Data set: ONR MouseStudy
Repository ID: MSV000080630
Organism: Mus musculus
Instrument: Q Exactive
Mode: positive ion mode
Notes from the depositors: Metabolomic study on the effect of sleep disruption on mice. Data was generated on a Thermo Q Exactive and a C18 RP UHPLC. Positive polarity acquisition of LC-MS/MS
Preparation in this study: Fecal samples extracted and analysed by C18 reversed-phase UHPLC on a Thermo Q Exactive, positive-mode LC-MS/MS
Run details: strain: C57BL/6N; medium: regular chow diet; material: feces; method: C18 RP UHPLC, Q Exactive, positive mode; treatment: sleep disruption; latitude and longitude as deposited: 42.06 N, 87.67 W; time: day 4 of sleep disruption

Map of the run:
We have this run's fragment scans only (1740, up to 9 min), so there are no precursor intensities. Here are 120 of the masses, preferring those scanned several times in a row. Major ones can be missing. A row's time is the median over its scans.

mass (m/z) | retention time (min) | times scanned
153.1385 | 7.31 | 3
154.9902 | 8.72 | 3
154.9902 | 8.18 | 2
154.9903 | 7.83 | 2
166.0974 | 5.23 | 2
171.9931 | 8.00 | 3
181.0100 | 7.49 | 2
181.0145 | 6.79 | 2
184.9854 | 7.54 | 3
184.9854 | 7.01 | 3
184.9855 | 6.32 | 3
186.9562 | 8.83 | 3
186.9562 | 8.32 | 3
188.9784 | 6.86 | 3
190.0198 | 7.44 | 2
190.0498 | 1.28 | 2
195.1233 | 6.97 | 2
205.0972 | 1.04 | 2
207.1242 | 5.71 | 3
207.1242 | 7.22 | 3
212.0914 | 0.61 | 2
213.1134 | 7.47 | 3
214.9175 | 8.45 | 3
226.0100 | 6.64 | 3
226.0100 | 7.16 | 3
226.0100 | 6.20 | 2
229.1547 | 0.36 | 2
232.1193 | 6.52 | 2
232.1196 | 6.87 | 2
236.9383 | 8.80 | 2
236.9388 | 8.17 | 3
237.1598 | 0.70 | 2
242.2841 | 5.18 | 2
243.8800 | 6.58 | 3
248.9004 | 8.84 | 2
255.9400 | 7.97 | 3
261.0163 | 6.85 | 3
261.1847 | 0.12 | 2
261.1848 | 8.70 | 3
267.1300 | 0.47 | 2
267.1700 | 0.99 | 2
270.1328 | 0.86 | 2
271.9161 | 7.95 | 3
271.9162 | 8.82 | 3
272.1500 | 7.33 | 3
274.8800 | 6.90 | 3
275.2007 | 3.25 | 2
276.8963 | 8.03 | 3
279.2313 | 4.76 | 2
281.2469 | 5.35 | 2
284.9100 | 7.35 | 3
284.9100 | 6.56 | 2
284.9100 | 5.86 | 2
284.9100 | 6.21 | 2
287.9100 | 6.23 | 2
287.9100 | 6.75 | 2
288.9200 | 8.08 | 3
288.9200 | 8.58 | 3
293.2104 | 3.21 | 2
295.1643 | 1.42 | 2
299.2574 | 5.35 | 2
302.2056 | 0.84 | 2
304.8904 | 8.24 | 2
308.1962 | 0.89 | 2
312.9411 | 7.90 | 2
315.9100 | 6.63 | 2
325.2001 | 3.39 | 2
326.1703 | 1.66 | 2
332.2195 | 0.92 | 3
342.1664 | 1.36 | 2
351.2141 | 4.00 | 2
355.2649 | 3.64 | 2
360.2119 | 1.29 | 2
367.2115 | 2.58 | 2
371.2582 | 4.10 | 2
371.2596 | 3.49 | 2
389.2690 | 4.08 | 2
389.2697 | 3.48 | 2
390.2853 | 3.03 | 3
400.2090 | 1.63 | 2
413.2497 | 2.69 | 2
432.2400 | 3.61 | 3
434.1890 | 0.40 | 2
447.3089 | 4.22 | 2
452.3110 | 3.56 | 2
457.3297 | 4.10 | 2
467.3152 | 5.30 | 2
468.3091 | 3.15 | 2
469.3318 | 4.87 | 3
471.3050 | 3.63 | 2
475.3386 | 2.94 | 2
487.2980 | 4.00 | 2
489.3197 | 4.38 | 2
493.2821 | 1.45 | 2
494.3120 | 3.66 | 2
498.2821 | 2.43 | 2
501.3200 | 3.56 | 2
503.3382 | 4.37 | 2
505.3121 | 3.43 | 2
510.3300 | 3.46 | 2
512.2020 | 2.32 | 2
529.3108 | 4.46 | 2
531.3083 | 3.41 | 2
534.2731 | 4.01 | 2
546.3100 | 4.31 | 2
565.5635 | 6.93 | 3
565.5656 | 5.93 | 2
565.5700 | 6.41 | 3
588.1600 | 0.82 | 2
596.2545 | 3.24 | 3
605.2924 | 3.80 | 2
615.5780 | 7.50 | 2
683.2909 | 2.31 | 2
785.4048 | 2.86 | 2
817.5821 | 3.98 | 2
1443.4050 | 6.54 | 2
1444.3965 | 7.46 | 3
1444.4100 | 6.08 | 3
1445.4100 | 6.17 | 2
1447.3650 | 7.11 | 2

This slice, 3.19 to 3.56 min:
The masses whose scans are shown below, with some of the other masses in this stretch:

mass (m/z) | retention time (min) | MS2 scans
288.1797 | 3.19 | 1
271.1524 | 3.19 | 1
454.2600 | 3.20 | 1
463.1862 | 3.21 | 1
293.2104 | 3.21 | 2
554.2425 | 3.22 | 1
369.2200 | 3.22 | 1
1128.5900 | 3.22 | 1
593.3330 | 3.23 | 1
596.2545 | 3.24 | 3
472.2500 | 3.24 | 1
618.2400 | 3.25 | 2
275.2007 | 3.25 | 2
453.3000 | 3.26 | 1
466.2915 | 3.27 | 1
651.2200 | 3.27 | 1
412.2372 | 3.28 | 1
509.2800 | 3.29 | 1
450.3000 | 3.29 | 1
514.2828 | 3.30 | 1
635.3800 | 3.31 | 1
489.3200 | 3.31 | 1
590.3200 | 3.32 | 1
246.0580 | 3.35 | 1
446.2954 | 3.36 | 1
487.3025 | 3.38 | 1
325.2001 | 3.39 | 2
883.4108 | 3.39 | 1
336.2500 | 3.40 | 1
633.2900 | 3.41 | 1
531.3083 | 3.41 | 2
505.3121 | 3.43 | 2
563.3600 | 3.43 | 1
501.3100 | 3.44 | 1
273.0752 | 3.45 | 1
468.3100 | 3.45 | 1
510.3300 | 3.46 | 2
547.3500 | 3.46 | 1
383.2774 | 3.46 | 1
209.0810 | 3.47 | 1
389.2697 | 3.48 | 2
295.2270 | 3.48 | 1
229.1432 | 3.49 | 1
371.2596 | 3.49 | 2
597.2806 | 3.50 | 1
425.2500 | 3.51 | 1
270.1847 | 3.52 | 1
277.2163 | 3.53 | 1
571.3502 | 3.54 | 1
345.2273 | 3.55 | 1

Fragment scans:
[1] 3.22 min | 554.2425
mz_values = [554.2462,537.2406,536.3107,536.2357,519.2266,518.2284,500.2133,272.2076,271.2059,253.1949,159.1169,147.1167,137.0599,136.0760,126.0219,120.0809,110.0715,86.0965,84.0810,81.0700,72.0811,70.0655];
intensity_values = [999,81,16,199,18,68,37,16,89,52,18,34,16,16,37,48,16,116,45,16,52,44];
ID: Level 4: C26H29F2N9O3 | [M+H]+.
Fragment ions: 70.0655 = C4H8N+ | 72.0811 = C4H10N+ | 81.0700 = C6H9+ | 84.0810 = C5H10N+ | 86.0965 = C5H12N+ | 110.0715 = C5H8N3+ | 120.0809 = C8H10N+ | 147.1167 = C11H15+ | 159.1169 = C12H15+ | 500.2133 = C26H24F2N9+ (3 H2O lost) | 519.2266 = C26H28FN8O3+ (H2FN lost) | 536.2357 = C26H28F2N9O2+ (H2O lost) | 554.2462 = C26H30F2N9O3+ (precursor)

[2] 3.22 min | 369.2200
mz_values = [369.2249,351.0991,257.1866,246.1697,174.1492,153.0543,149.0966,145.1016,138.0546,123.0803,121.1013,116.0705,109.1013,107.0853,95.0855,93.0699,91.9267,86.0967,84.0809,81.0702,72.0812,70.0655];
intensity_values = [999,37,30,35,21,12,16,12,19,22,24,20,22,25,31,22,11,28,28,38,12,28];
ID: Small ions: 174.1492 C9H20NO2+, 149.0966 C10H13O+, 145.1016 C11H13+, 121.1013 C9H13+, 116.0705 C5H10NO2+, 109.1013 C8H13+, 107.0853 C8H11+, 95.0855 C7H11+, 93.0699 C7H9+, 86.0967 C5H12N+, 84.0809 C5H10N+, 81.0702 C6H9+, 72.0812 C4H10N+, 70.0655 C4H8N+. Possible markers: 86.0967 (leucine or isoleucine immonium), 84.0809 (lysine or pipecolate immonium), 70.0655 (proline immonium). No confident formula. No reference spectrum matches.

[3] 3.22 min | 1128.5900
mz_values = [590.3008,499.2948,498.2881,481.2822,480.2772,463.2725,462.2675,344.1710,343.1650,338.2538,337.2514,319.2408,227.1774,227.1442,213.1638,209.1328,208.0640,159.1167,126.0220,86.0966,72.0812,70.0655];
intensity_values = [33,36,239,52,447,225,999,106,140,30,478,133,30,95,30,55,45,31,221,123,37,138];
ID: Small ions: 86.0966 C5H12N+, 70.0655 C4H8N+. No confident formula. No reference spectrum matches.

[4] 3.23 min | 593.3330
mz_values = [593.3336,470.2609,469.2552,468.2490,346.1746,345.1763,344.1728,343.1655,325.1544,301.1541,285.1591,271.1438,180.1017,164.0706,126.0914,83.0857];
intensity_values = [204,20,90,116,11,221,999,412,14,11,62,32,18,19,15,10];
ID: Ion C33H45N4O6+, likely [M+H]+ of C33H44N4O6; structure open. Likely class: Tetrapyrroles and derivatives.
Possible structures for C33H44N4O6 [M+H]+ (probability): CCC1=C(C)C(Cc2[nH]c(C=C3N=C(CC4NC(=O)C(C)C4CC)C(C)=C3CCC(=O)O)c(CCC(=O)O)c2C)NC1=O (in silico), p=0.16 | something else, p=0.84
Fragment ions: 285.1591 = C17H21N2O2+ | 343.1655 = C19H23N2O4+ | 344.1728 = C19H24N2O4+• | 468.2490 = C26H34N3O5+ (C7H11NO lost) | 593.3336 = C33H45N4O6+ (precursor)

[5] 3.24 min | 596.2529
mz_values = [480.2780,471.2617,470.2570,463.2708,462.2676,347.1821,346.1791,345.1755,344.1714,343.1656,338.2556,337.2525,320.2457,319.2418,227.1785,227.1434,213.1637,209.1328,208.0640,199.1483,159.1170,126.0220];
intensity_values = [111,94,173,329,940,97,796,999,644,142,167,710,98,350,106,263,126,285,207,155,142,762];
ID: Tentatively 3-Sulfocholyltaurine, CC(CCC(=O)NCCS(=O)(=O)O)C1CCC2C3C(O)CC4CC(OS(=O)(=O)O)CCC4(C)C3CC(O)C12C or a related isomer (C26H45NO10S2, [M+H]+). Likely class: Steroids and steroid derivatives.
Possible structures for C26H45NO10S2 [M+H]+ (probability): 3-Sulfocholyltaurine, CC(CCC(=O)NCCS(=O)(=O)O)C1CCC2C3C(O)CC4CC(OS(=O)(=O)O)CCC4(C)C3CC(O)C12C, p=0.14 | CC(CCC(=O)NCCS(=O)(=O)O)C1CCC2C3C(OS(=O)(=O)O)CC4CC(O)CCC4(C)C3CC(O)C12C, p=0.06 | CC(CCC(=O)NCCS(=O)(=O)O)C1CCC2C3C(OS(=O)(=O)O)C(O)C4CC(O)CCC4(C)C3CCC12C, p=0.03 | something else, p=0.77
Fragment ions: 126.0220 = C2H8NO3S+ | 159.1170 = C12H15+ | 199.1483 = C15H19+ | 208.0640 = C7H14NO4S+ | 209.1328 = C16H17+ | 213.1637 = C16H21+ | 227.1434 = C16H19O+ | 227.1785 = C17H23+ | 319.2418 = C24H31+ | 337.2525 = C24H33O+ | 345.1755 = C13H29O10+ | 462.2676 = C22H40NO9+ (C4H6OS2 lost) | 470.2570 = C24H40NO6S+ (C2H6O4S lost) | 480.2780 = C22H42NO10+ (C4H4S2 lost)

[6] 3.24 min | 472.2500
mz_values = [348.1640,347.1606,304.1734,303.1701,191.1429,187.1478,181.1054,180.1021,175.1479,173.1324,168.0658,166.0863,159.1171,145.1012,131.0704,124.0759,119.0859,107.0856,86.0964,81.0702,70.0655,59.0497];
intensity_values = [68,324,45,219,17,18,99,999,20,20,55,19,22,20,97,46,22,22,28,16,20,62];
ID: Small ions: 168.0658 C8H10NO3+, 131.0704 C6H11O3+, 59.0497 C3H7O+. No confident formula. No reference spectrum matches.

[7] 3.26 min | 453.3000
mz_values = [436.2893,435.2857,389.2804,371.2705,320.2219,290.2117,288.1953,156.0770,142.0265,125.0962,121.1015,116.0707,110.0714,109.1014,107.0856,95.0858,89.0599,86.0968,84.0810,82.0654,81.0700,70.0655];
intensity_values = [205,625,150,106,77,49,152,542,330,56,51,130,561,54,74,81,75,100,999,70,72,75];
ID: Small ions: 125.0962 C8H13O+, 121.1015 C9H13+, 116.0707 C5H10NO2+, 110.0714 C5H8N3+, 109.1014 C8H13+, 107.0856 C8H11+, 95.0858 C7H11+, 89.0599 C4H9O2+, 86.0968 C5H12N+, 84.0810 C5H10N+, 82.0654 C5H8N+, 81.0700 C6H9+, 70.0655 C4H8N+. Possible markers: 110.0714 (histidine immonium), 84.0810 (lysine or pipecolate immonium). No confident formula. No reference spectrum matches.

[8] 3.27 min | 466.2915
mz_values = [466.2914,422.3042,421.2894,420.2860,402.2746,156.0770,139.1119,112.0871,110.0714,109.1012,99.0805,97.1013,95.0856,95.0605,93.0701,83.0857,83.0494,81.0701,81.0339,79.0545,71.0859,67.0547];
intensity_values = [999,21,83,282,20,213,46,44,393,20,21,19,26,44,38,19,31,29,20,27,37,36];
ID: Tentative composition C24H40N3O6+.
Fragment ions: 67.0547 = C5H7+ | 71.0859 = C5H11+ | 79.0545 = C6H7+ | 81.0339 = C5H5O+ | 81.0701 = C6H9+ | 83.0494 = C5H7O+ | 83.0857 = C6H11+ | 93.0701 = C7H9+ | 95.0605 = C5H7N2+ | 95.0856 = C7H11+ | 97.1013 = C7H13+ | 99.0805 = C6H11O+ | 109.1012 = C8H13+ | 110.0714 = C5H8N3+ | 112.0871 = C5H10N3+ | 139.1119 = C9H15O+ | 156.0770 = C6H10N3O2+ | 402.2746 = C23H36N3O3+ (CH2O2 + H2O lost) | 420.2860 = C23H38N3O4+ (CH2O2 lost) | 466.2914 = C24H40N3O6+ (precursor)

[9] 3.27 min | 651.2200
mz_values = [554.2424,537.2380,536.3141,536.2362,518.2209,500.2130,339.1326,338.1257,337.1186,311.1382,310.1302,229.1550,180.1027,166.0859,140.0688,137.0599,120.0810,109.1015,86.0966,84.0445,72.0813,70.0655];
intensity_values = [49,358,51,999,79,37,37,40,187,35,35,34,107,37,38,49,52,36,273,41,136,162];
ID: Small ions: 120.0810 C8H10N+, 86.0966 C5H12N+, 72.0813 C4H10N+, 70.0655 C4H8N+. Possible markers: 86.0966 (leucine or isoleucine immonium), 70.0655 (proline immonium). No confident formula. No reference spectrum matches.

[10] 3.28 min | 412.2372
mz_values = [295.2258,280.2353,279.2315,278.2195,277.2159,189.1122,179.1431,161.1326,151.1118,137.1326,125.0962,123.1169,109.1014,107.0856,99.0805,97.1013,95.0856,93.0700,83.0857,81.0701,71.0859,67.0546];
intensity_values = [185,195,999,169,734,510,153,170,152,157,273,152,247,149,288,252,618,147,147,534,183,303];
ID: Ion C18H38NO7S+, likely [M+NH4]+ of C18H34O7S; structure open.
Fragment ions: 67.0546 = C5H7+ | 71.0859 = C5H11+ | 81.0701 = C6H9+ | 83.0857 = C6H11+ | 93.0700 = C7H9+ | 95.0856 = C7H11+ | 97.1013 = C7H13+ | 99.0805 = C6H11O+ | 107.0856 = C8H11+ | 109.1014 = C8H13+ | 123.1169 = C9H15+ | 125.0962 = C8H13O+ | 137.1326 = C10H17+ | 151.1118 = C10H15O+ | 161.1326 = C12H17+ | 179.1431 = C12H19O+ | 189.1122 = C9H17O4+

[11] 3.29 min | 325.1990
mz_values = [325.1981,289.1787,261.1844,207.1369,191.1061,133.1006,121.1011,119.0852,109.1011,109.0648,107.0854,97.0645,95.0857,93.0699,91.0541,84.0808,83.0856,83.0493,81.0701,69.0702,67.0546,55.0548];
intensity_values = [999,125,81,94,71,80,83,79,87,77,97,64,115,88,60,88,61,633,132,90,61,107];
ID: Precursor loses 2 H2O to 289.1787, CH2O2 + H2O to 261.1844. Small ions: 133.1006 C10H13+, 121.1011 C9H13+, 119.0852 C9H11+, 109.1011 C8H13+, 109.0648 C7H9O+, 107.0854 C8H11+, 95.0857 C7H11+, 93.0699 C7H9+, 91.0541 C7H7+, 84.0808 C5H10N+, 83.0856 C6H11+, 83.0493 C5H7O+, 81.0701 C6H9+, 69.0702 C5H9+, 67.0546 C5H7+, 55.0548 C4H7+. No confident formula. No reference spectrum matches.

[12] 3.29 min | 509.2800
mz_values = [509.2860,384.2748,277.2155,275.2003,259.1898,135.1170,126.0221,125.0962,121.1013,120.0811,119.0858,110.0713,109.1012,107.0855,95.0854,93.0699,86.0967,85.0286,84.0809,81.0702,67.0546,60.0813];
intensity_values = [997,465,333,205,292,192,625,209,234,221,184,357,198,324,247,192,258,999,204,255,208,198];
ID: Small ions: 135.1170 C10H15+, 125.0962 C8H13O+, 121.1013 C9H13+, 120.0811 C8H10N+, 119.0858 C9H11+, 110.0713 C5H8N3+, 109.1012 C8H13+, 107.0855 C8H11+, 95.0854 C7H11+, 93.0699 C7H9+, 86.0967 C5H12N+, 85.0286 C4H5O2+, 84.0809 C5H10N+, 81.0702 C6H9+, 67.0546 C5H7+, 60.0813 C3H10N+. Possible markers: 120.0811 (phenylalanine immonium), 110.0713 (histidine immonium), 86.0967 (leucine or isoleucine immonium). No confident formula. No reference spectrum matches.

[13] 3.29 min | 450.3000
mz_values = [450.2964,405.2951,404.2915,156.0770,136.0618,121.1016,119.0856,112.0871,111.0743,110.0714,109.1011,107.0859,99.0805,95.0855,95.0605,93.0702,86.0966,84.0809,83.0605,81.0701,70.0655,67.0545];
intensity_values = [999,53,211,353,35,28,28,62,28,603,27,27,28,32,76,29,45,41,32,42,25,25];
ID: Small ions: 136.0618 C5H6N5+, 110.0714 C5H8N3+, 95.0855 C7H11+, 95.0605 C5H7N2+, 86.0966 C5H12N+, 84.0809 C5H10N+, 83.0605 C4H7N2+, 81.0701 C6H9+. Possible markers: 110.0714 (histidine immonium). No confident formula. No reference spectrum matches.

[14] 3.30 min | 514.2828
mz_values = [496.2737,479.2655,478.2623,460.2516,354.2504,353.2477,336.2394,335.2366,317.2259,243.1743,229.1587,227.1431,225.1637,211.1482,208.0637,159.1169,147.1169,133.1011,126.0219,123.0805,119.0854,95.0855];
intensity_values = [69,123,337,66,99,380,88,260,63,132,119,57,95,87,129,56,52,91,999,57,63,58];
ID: [M+H]+ of C26H43NO7S; best candidate, uncertain: 7-oxo-taurodeoxycholate, CC(CCC(=O)NCCS(=O)(=O)O)C1CCC2C3C(=O)CC4CC(O)CCC4(C)C3CC(O)C12C. Likely class: Steroids and steroid derivatives.
Possible structures for C26H43NO7S [M+H]+ (probability): 7-oxo-taurodeoxycholate, CC(CCC(=O)NCCS(=O)(=O)O)C1CCC2C3C(=O)CC4CC(O)CCC4(C)C3CC(O)C12C, p=0.51 | something else, p=0.49
Fragment ions: 95.0855 = C7H11+ | 119.0854 = C9H11+ | 123.0805 = C8H11O+ | 126.0219 = C2H8NO3S+ | 133.1011 = C10H13+ | 147.1169 = C11H15+ | 159.1169 = C12H15+ | 208.0637 = C7H14NO4S+ | 211.1482 = C16H19+ | 225.1637 = C17H21+ | 227.1431 = C16H19O+ | 229.1587 = C16H21O+ | 243.1743 = C17H23O+ | 317.2259 = C24H29+ | 335.2366 = C24H31O+ | 353.2477 = C24H33O2+ | 460.2516 = C26H38NO4S+ (3 H2O lost) | 478.2623 = C26H40NO5S+ (2 H2O lost) | 496.2737 = C26H42NO6S+ (H2O lost)

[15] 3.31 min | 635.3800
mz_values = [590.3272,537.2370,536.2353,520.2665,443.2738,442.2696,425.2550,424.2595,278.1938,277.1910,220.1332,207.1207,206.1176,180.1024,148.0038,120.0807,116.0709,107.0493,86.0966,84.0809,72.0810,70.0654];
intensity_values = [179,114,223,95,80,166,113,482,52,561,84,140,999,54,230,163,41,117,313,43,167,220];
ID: Small ions: 120.0807 C8H10N+, 107.0493 C7H7O+, 86.0966 C5H12N+, 72.0810 C4H10N+, 70.0654 C4H8N+. Possible markers: 120.0807 (phenylalanine immonium), 86.0966 (leucine or isoleucine immonium), 70.0654 (proline immonium). No confident formula. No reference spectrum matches.

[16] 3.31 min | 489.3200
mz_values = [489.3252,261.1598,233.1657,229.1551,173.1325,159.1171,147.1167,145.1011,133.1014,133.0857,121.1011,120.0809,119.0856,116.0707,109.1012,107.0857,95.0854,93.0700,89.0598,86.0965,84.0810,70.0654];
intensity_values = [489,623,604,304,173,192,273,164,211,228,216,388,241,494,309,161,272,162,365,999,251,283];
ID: Small ions: 173.1325 C13H17+, 159.1171 C12H15+, 147.1167 C11H15+, 145.1011 C11H13+, 133.1014 C10H13+, 121.1011 C9H13+, 120.0809 C8H10N+, 119.0856 C9H11+, 116.0707 C5H10NO2+, 109.1012 C8H13+, 107.0857 C8H11+, 95.0854 C7H11+, 93.0700 C7H9+, 89.0598 C4H9O2+, 86.0965 C5H12N+, 84.0810 C5H10N+, 70.0654 C4H8N+. Possible markers: 120.0809 (phenylalanine immonium), 89.0598 (polyethylene glycol unit), 86.0965 (leucine or isoleucine immonium). No confident formula. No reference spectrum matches.

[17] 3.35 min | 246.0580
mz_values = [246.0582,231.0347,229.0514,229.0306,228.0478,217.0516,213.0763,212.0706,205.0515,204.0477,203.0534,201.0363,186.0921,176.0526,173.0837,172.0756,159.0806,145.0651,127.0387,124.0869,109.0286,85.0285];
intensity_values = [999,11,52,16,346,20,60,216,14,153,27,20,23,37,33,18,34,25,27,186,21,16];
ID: Ion C13H12NO2S+, likely [M+H]+ of C13H11NO2S; structure open.
Fragment ions: 85.0285 = C4H5O2+ (C9H7NS lost) | 109.0286 = C6H5O2+ (C7H7NS lost) | 145.0651 = C10H9O+ (C3H3NOS lost) | 159.0806 = C11H11O+ (C2HNOS lost) | 172.0756 = C11H10NO+ (C2H2OS lost) | 176.0526 = C10H10NS+ (C3H2O2 lost) | 186.0921 = C12H12NO+ (COS lost) | 201.0363 = C12H9OS+ (CH3NO lost) | 203.0534 = C12H11OS+ (HNCO lost) | 204.0477 = C11H10NOS+ (C2H2O lost) | 212.0706 = C13H10NO2+ (H2S lost) | 228.0478 = C13H10NOS+ (H2O lost) | 246.0582 = C13H12NO2S+ (precursor)

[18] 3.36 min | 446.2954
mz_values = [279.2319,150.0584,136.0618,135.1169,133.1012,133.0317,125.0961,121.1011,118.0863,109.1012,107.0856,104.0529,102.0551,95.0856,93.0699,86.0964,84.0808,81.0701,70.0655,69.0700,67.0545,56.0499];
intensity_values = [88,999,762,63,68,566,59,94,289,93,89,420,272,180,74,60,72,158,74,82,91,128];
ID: Ion C23H44NO5S+, likely [M+H]+ of C23H43NO5S; structure open. Likely class: Carboxylic acids and derivatives.
Fragment ions: 56.0499 = C3H6N+ | 67.0545 = C5H7+ | 69.0700 = C5H9+ | 70.0655 = C4H8N+ | 81.0701 = C6H9+ | 84.0808 = C5H10N+ | 86.0964 = C5H12N+ | 93.0699 = C7H9+ | 95.0856 = C7H11+ | 102.0551 = C4H8NO2+ | 104.0529 = C4H10NS+ | 107.0856 = C8H11+ | 109.1012 = C8H13+ | 118.0863 = C5H12NO2+ | 121.1011 = C9H13+ | 125.0961 = C8H13O+ | 133.0317 = C5H9O2S+ | 133.1012 = C10H13+ | 135.1169 = C10H15+ | 150.0584 = C5H12NO2S+ | 279.2319 = C18H31O2+ (C5H13NO3S lost)

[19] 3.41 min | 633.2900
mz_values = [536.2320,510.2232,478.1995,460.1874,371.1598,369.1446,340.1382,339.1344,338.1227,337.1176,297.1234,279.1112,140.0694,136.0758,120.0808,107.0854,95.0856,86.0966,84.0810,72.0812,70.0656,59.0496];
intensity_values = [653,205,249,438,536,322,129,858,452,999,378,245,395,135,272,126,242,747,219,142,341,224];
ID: [M+H]+ of C34H40N4O8; best candidate, uncertain: C=CC1=C(C)C(Cc2[nH]c(C3c4[nH]c(CC5NC(=O)C(C)=C5CCO)c(C)c4C(=O)C3C(=O)OC)c(CCC(=O)O)c2C)NC1=O.
Possible structures for C34H40N4O8 [M+H]+ (probability): C=CC1=C(C)C(Cc2[nH]c(C3c4[nH]c(CC5NC(=O)C(C)=C5CCO)c(C)c4C(=O)C3C(=O)OC)c(CCC(=O)O)c2C)NC1=O, p=0.68 | something else, p=0.32
Fragment ions: 59.0496 = C3H7O+ | 70.0656 = C4H8N+ | 72.0812 = C4H10N+ | 84.0810 = C5H10N+ | 86.0966 = C5H12N+ | 95.0856 = C7H11+ | 107.0854 = C8H11+ | 120.0808 = C8H10N+ | 136.0758 = C8H10NO+ | 140.0694 = C5H8N4O+• | 279.1112 = C14H17NO5+• | 297.1234 = C17H17N2O3+ | 337.1176 = C19H17N2O4+ | 339.1344 = C19H19N2O4+ | 369.1446 = C20H21N2O5+ | 371.1598 = C20H23N2O5+ | 460.1874 = C26H26N3O5+ (C8H15NO3 lost) | 510.2232 = C27H32N3O7+ (C7H9NO lost) | 536.2320 = C33H32N2O5+•

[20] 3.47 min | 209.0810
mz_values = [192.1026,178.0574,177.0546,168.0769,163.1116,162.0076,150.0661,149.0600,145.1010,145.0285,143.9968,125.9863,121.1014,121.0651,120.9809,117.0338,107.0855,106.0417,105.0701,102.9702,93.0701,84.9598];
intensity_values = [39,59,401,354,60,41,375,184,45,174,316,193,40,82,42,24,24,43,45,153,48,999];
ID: The ion is C11H13O4+. Much of the strong signal is not assigned to this ion.

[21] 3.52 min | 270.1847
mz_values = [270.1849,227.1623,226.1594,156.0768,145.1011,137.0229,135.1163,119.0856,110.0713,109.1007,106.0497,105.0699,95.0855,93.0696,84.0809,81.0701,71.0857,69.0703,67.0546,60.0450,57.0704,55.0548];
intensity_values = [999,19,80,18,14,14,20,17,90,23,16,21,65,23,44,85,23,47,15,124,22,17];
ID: The ion is C18H24NO+.
Fragment ions: 55.0548 = C4H7+ | 57.0704 = C4H9+ | 60.0450 = C2H6NO+ | 67.0546 = C5H7+ | 69.0703 = C5H9+ | 71.0857 = C5H11+ (C13H13NO lost) | 81.0701 = C6H9+ (C12H15NO lost) | 84.0809 = C5H10N+ (C13H14O lost) | 93.0696 = C7H9+ (C11H15NO lost) | 95.0855 = C7H11+ (C11H13NO lost) | 105.0699 = C8H9+ (C10H15NO lost) | 109.1007 = C8H13+ (C10H11NO lost) | 119.0856 = C9H11+ (C9H13NO lost) | 135.1163 = C10H15+ (C8H9NO lost) | 145.1011 = C11H13+ (C7H11NO lost) | 226.1594 = C16H20N+ (C2H4O lost) | 270.1849 = C18H24NO+ (precursor)

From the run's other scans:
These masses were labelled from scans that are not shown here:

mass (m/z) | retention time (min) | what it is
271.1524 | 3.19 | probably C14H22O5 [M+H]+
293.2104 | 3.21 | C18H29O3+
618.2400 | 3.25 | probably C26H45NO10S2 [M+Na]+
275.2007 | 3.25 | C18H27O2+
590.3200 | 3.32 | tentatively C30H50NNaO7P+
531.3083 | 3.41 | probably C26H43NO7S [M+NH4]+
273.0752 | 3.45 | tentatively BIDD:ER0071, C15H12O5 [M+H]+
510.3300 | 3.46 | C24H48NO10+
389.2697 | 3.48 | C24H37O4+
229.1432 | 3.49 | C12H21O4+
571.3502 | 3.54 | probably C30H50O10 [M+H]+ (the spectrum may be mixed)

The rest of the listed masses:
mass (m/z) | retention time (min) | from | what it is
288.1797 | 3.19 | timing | probably [M+NH4]+ of the molecule that gives 271.1524 (C14H22O5)
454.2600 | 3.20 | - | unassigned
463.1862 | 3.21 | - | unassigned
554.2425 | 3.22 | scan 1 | probably C26H29F2N9O3 [M+H]+
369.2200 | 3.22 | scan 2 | unassigned
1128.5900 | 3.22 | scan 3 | unassigned
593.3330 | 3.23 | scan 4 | probably C33H44N4O6 [M+H]+
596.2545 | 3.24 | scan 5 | tentatively 3-Sulfocholyltaurine or an isomer, C26H45NO10S2 [M+H]+
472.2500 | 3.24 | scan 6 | unassigned
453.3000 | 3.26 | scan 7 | unassigned
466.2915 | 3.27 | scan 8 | tentatively C24H40N3O6+
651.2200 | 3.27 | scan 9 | unassigned
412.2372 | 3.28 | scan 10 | probably C18H34O7S [M+NH4]+
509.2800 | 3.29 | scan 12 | unassigned
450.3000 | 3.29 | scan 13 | unassigned
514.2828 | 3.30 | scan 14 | tentatively 7-oxo-taurodeoxycholate, C26H43NO7S [M+H]+
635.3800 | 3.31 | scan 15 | unassigned
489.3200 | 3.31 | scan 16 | unassigned
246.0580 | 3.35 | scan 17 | probably C13H11NO2S [M+H]+
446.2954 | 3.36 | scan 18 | probably C23H43NO5S [M+H]+
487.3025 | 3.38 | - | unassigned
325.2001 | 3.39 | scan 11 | unassigned
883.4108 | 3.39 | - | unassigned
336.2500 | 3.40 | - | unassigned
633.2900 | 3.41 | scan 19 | tentatively C=CC1=C(C)C(Cc2[nH]c(C3c4[nH]c(CC5NC(=O)C(C)=C5CCO)c(C)c4C(=O)C3C(=O)OC)c(CCC(=O)O)c2C)NC1=O, C34H40N4O8 [M+H]+
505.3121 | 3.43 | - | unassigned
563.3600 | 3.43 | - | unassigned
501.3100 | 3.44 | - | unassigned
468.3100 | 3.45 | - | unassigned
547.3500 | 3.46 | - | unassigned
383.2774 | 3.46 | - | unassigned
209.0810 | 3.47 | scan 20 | probably C11H13O4+ (the spectrum may be mixed)
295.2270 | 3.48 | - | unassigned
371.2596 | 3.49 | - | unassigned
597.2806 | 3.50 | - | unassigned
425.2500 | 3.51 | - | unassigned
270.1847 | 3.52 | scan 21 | C18H24NO+
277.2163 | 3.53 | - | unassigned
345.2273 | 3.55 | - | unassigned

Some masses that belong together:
- At 3.19 min, 2 masses probably come from one molecule, C14H22O5: 271.1524 [M+H]+ and 288.1797 [M+NH4]+.